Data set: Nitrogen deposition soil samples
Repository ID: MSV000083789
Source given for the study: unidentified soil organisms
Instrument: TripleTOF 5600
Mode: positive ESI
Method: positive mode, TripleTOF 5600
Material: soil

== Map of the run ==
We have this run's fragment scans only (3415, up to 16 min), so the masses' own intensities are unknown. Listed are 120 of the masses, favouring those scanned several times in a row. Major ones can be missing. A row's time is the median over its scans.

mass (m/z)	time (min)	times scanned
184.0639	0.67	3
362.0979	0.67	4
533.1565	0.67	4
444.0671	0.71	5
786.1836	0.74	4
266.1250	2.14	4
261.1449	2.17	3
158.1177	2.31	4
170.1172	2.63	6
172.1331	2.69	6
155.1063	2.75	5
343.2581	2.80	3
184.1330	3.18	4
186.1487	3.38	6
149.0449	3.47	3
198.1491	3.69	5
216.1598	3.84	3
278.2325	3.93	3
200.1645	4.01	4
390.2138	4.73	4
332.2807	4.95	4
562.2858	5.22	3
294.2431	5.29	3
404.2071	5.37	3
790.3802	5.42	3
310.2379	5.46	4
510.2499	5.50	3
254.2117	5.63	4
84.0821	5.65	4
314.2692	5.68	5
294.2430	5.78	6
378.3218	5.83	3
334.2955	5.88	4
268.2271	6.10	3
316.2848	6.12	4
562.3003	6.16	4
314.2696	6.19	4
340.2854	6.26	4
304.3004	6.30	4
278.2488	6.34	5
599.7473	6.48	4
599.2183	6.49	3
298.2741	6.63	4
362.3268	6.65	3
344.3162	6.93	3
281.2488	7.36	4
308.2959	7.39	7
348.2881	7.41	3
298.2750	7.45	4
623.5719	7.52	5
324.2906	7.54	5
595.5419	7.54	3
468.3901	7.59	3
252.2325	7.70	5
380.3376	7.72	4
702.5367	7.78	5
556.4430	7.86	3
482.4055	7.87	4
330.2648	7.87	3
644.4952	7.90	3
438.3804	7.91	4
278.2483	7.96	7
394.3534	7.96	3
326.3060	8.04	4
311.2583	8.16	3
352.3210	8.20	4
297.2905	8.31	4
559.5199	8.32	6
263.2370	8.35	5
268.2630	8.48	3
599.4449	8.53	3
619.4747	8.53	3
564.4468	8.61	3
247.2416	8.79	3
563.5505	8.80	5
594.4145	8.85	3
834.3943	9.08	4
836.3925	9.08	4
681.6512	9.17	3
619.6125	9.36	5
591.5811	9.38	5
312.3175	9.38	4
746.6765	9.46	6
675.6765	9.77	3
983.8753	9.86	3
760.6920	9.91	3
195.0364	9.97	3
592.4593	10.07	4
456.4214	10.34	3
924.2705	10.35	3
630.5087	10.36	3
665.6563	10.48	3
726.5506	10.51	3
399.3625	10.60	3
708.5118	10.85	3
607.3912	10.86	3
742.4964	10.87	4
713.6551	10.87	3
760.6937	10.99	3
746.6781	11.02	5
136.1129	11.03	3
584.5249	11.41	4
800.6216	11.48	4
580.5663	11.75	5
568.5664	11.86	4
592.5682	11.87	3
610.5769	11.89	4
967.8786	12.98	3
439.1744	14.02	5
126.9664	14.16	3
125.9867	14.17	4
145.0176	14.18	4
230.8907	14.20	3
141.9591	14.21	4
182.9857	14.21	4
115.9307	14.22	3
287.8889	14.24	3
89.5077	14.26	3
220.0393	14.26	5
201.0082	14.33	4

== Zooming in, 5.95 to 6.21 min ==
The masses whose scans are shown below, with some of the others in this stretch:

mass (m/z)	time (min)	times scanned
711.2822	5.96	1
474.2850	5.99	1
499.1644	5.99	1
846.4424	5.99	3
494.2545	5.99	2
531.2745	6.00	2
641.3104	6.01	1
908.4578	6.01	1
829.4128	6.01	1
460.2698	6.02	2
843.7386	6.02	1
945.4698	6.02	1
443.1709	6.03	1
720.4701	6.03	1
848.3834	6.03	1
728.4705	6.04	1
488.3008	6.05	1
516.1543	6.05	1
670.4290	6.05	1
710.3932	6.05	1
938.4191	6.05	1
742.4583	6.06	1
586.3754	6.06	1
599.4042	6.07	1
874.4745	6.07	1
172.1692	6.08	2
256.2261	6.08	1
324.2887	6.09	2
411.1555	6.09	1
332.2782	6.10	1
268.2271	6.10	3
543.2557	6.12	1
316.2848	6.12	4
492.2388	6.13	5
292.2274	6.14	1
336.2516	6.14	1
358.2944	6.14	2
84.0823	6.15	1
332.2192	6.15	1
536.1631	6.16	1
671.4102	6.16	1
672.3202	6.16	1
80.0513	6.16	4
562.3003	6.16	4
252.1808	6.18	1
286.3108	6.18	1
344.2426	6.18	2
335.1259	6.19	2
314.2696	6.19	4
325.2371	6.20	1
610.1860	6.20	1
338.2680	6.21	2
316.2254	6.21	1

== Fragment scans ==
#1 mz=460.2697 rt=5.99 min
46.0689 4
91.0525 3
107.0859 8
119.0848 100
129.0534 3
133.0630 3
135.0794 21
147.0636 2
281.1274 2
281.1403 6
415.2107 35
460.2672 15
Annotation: Mass differences fit C2H7N to 415.2107. Small ions: 107.0859 C8H11+.

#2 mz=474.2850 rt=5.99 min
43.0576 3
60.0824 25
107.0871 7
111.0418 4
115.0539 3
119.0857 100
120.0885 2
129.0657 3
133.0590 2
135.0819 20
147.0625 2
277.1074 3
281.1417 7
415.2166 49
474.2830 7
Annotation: Small ions: 107.0871 C8H11+, 60.0824 C3H10N+.

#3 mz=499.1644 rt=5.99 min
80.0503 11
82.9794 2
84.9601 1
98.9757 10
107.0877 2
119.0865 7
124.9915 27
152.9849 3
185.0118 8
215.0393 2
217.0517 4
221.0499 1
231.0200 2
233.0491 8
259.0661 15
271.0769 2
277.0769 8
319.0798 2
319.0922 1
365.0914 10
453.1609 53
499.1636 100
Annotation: Tentative formulas, best first: C26H28ClN2O6+ 0.11. Mass differences fit CH2O2 to 453.1609. Small ions: 119.0865 C9H11+, 80.0503 C5H6N+.

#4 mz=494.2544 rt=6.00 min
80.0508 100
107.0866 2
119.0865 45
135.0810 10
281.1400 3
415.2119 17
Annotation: Tentative formulas, best first: C29H36NO6+ 0.41. Small ions: 119.0865 C9H11+, 80.0508 C5H6N+.

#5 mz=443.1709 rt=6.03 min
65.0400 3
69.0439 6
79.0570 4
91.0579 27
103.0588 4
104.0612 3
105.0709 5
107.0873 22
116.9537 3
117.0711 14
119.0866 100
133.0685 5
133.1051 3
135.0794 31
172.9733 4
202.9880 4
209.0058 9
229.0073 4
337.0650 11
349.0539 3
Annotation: Ion formula probably C24H27O8+.
Annotated peaks: m/z 135.0794 C9H11O+ | m/z 119.0866 C9H11+ | m/z 117.0711 C9H9+ | m/z 107.0873 C8H11+ | m/z 105.0709 C8H9+

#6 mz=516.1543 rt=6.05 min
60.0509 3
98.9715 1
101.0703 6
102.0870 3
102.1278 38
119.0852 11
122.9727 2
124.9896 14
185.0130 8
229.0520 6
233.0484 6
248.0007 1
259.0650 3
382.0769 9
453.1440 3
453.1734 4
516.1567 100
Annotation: Tentative formulas, best first: C21H27N5NaO7S+ 0.16. Small ions: 102.1278 C6H16N+, 101.0703 C4H9N2O+.

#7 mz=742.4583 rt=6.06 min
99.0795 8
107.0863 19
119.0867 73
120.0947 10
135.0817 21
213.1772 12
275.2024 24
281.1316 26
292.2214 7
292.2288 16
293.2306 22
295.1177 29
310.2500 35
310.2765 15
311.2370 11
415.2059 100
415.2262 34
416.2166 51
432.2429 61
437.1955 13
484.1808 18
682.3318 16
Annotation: Small ions: 119.0867 C9H11+, 107.0863 C8H11+.

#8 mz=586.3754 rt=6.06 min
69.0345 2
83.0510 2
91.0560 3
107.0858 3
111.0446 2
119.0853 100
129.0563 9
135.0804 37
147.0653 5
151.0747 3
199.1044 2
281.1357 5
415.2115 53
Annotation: Tentative formulas, best first: C34H52NO7+ 0.56. If right, neutral C34H51NO7, [M+H]+. Under C34H52NO7+: fragments: 415.2115 C24H31O6+, 281.1357 C22H17+, 147.0653 C6H11O4+, 135.0804 C9H11O+, 129.0563 C6H9O3+, 119.0853 C9H11+.

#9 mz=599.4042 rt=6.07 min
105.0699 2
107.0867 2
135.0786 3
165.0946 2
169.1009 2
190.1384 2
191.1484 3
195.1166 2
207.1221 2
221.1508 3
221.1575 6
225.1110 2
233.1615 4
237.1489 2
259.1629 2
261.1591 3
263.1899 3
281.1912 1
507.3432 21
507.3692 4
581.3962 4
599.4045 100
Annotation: Mass differences fit H2O to 581.3962. Small ions: 107.0867 C8H11+.

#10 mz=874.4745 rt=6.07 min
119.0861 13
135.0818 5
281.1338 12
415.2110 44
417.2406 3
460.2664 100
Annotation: Ion formula probably C50H68NO12+. Another ion of the same compound would help confirm this.
Annotated peaks: m/z 415.2110 C24H31O6+ | m/z 281.1338 C22H17+ | m/z 135.0818 C9H11O+ | m/z 119.0861 C9H11+

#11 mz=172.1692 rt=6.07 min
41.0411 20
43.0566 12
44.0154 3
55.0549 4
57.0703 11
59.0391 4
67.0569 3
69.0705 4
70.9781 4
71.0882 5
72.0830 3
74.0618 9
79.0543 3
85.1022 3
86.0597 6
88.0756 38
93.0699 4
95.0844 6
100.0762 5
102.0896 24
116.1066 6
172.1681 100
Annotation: Mass differences fit C4H8 to 116.1066. Small ions: 88.0756 C4H10NO+, 86.0597 C4H8NO+, 85.1022 C6H13+, 69.0705 C5H9+, 57.0703 C4H9+, 55.0549 C4H7+.

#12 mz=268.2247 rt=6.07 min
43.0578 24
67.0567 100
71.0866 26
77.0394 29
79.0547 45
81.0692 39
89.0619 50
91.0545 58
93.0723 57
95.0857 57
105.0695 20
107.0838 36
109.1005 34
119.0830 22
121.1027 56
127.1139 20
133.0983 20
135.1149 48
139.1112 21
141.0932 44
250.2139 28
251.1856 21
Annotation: Composition C16H30NO2+; not identified further. This scan alone may not settle the call. Much of the strong signal is not assigned to this ion.

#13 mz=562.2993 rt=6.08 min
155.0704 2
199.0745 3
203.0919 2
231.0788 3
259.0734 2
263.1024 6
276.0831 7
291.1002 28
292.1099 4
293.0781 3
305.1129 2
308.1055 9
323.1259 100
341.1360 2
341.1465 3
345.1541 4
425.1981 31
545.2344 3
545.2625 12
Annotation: Ion formula probably C30H44NO9+. Much of the strong signal is not assigned to this ion.

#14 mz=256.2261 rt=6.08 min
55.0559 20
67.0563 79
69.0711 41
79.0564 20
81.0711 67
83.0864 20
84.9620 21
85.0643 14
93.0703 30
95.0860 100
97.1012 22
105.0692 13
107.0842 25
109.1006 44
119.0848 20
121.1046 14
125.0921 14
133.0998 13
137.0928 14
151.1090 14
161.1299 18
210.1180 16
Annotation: Composition C15H30NO2+; not identified further.
Annotated peaks: m/z 119.0848 C9H11+ | m/z 109.1006 C8H13+ (loss of C7H17NO2) | m/z 105.0692 C8H9+ | m/z 97.1012 C7H13+ (loss of C8H17NO2) | m/z 95.0860 C7H11+ (loss of C8H19NO2) | m/z 93.0703 C7H9+ | m/z 85.0643 C5H9O+ (loss of C10H21NO) | m/z 83.0864 C6H11+ (loss of C9H19NO2) | m/z 81.0711 C6H9+ (loss of C9H21NO2) | m/z 69.0711 C5H9+ (loss of C10H21NO2) | m/z 55.0559 C4H7+

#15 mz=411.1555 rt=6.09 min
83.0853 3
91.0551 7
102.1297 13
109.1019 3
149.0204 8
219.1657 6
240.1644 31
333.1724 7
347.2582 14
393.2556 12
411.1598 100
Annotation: Ion formula probably C22H28KO5+. Another ion of the same compound would help confirm this.

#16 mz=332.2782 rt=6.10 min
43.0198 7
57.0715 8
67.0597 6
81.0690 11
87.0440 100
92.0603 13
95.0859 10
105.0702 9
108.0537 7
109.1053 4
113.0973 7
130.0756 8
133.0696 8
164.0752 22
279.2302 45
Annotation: Ion C18H38NO4+, likely [M+NH4]+ of C18H34O4; structure open. This scan alone may not settle the call.
Annotated peaks: m/z 279.2302 C18H31O2+ (loss of 2 H2O + NH3) | m/z 113.0973 C7H13O+ | m/z 105.0702 C8H9+ | m/z 95.0859 C7H11+ | m/z 87.0440 C4H7O2+ | m/z 81.0690 C6H9+ | m/z 57.0715 C4H9+

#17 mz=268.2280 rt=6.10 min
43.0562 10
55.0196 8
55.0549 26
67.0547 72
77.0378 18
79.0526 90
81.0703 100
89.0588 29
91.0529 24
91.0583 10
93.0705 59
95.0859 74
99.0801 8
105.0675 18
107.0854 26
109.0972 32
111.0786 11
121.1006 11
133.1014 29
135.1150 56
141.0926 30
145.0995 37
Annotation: Composition C16H30NO2+; not identified further.
Annotated peaks: m/z 141.0926 C8H13O2+ (loss of C8H17N) | m/z 133.1014 C10H13+ | m/z 121.1006 C9H13+ (loss of C7H17NO2) | m/z 107.0854 C8H11+ (loss of C8H19NO2) | m/z 99.0801 C6H11O+ (loss of C10H19NO) | m/z 95.0859 C7H11+ (loss of C9H19NO2) | m/z 93.0705 C7H9+ (loss of C9H21NO2) | m/z 81.0703 C6H9+ (loss of C10H21NO2) | m/z 77.0378 C6H5+ | m/z 67.0547 C5H7+ | m/z 55.0549 C4H7+

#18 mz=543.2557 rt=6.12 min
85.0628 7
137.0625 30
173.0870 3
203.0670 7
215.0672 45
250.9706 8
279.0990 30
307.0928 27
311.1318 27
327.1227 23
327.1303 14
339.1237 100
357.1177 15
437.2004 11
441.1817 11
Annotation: Ion formula probably C30H39O9+. This scan alone may not settle the call.
Annotated peaks: m/z 437.2004 C26H29O6+ (loss of C4H10O3) | m/z 357.1177 C16H21O9+ (loss of C14H18) | m/z 339.1237 C20H19O5+ | m/z 327.1227 C19H19O5+ | m/z 311.1318 C12H23O9+

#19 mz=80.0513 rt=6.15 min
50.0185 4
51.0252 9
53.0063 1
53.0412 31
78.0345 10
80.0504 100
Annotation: Composition C5H6N+; not identified further.

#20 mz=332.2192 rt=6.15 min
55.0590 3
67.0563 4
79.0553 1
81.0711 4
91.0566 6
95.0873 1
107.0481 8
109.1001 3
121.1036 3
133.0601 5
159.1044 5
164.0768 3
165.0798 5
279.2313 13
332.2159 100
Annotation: Small ions: 95.0873 C7H11+, 81.0711 C6H9+, 79.0553 C6H7+.

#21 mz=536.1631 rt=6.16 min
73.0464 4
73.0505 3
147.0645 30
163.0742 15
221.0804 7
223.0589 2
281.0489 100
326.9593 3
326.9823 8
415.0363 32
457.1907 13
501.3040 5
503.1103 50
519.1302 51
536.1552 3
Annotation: Reads as siloxane background ion.

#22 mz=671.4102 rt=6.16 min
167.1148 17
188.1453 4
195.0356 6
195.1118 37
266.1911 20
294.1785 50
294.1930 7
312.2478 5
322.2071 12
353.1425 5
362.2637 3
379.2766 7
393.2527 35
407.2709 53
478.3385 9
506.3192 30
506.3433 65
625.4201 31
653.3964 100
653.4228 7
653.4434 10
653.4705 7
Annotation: Ion C35H55N6O7+, likely [M+H]+ of C35H54N6O7; structure open.
Annotated peaks: m/z 478.3385 C25H44N5O4+ (loss of C10H11NO3) | m/z 407.2709 C26H35N2O2+ | m/z 379.2766 C25H35N2O+ | m/z 322.2071 C12H28N5O5+ | m/z 294.1785 C10H24N5O5+ | m/z 266.1911 C19H24N+ | m/z 167.1148 C4H15N4O3+

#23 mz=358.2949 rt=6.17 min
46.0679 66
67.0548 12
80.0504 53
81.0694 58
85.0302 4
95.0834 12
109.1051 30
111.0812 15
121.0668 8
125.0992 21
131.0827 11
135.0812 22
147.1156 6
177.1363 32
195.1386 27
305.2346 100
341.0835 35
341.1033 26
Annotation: Ion formula probably C20H40NO4+. Another ion of the same compound would help confirm this.

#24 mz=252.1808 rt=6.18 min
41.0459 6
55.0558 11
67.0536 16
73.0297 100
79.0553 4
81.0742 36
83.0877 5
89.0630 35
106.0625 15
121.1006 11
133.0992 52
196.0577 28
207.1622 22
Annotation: Small ions: 55.0558 C4H7+.

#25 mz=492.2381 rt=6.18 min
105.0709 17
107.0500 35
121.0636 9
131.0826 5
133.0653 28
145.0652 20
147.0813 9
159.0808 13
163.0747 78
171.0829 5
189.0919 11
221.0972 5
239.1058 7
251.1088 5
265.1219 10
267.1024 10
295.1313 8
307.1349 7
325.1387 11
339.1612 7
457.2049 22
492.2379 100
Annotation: Ion C29H34NO6+, likely [M+NH4]+ of C29H30O6; structure open.
Annotated peaks: m/z 492.2379 C29H34NO6+ precursor | m/z 457.2049 C29H29O5+ (loss of H2O + NH3) | m/z 339.1612 C21H23O4+ (loss of C8H11NO2) | m/z 307.1349 C20H19O3+ (loss of C9H15NO3) | m/z 295.1313 C19H19O3+ (loss of C10H15NO3) | m/z 267.1024 C17H15O3+ | m/z 265.1219 C18H17O2+ | m/z 251.1088 C17H15O2+ | m/z 239.1058 C16H15O2+ | m/z 221.0972 C16H13O+ | m/z 189.0919 C12H13O2+ | m/z 163.0747 C10H11O2+ | m/z 159.0808 C11H11O+ | m/z 147.0813 C10H11O+ | m/z 145.0652 C10H9O+ | m/z 133.0653 C9H9O+ | m/z 107.0500 C7H7O+ | m/z 105.0709 C8H9+
Possible structures for C29H30O6 [M+NH4]+ (probability): 9% c1ccc(OCC2CO2)c(Cc2cccc(Cc3ccccc3OCC3CO3)c2OCC2CO2)c1 | 6% CC(c1ccc(OCC2CO2)cc1)(c1ccc(OCC2CO2)cc1)c1ccc(OCC2CO2)cc1 | 4% c1cc(OCC2CO2)ccc1Cc1ccc(Cc2ccc(OCC3CO3)cc2)c(OCC2CO2)c1 | 81% other

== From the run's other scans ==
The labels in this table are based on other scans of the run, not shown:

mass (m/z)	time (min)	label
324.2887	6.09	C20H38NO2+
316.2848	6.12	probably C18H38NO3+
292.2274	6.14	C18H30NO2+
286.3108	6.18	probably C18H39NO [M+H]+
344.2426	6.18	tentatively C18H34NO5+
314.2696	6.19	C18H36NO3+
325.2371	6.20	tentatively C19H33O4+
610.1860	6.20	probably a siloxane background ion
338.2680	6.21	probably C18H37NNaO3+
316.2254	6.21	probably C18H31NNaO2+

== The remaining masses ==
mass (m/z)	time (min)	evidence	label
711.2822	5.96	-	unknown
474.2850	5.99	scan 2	unknown
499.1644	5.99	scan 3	unknown
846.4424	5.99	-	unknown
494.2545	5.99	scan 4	unknown
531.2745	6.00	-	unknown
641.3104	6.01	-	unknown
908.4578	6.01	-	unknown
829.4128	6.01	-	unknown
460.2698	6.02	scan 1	unknown
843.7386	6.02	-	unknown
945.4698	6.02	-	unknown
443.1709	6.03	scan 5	tentatively C24H27O8+
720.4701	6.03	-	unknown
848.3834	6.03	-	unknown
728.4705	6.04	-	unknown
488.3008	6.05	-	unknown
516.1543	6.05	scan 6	unknown
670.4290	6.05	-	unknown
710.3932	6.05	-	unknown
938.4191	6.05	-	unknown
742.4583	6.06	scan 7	unknown
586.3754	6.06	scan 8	unknown
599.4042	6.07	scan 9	unknown
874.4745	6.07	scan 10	tentatively C50H68NO12+
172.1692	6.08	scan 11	unknown
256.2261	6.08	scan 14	C15H30NO2+
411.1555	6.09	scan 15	tentatively C22H28KO5+
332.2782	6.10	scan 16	probably C18H34O4 [M+NH4]+
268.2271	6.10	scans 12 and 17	probably C16H30NO2+ (the spectrum may be mixed)
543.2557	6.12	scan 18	tentatively C30H39O9+
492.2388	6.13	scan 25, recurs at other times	probably C29H30O6 [M+NH4]+ (perhaps background, or a peak's tail)
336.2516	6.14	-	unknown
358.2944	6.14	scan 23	tentatively C20H40NO4+
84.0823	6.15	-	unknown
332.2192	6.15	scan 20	unknown
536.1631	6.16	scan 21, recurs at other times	probably a siloxane background ion (perhaps background, or a peak's tail)
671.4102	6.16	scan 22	probably C35H54N6O7 [M+H]+
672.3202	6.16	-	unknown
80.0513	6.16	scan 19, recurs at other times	probably C5H6N+ (perhaps background, or a peak's tail)
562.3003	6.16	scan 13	tentatively C30H44NO9+ (the spectrum may be mixed)
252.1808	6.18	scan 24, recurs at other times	unknown (perhaps background, or a peak's tail)
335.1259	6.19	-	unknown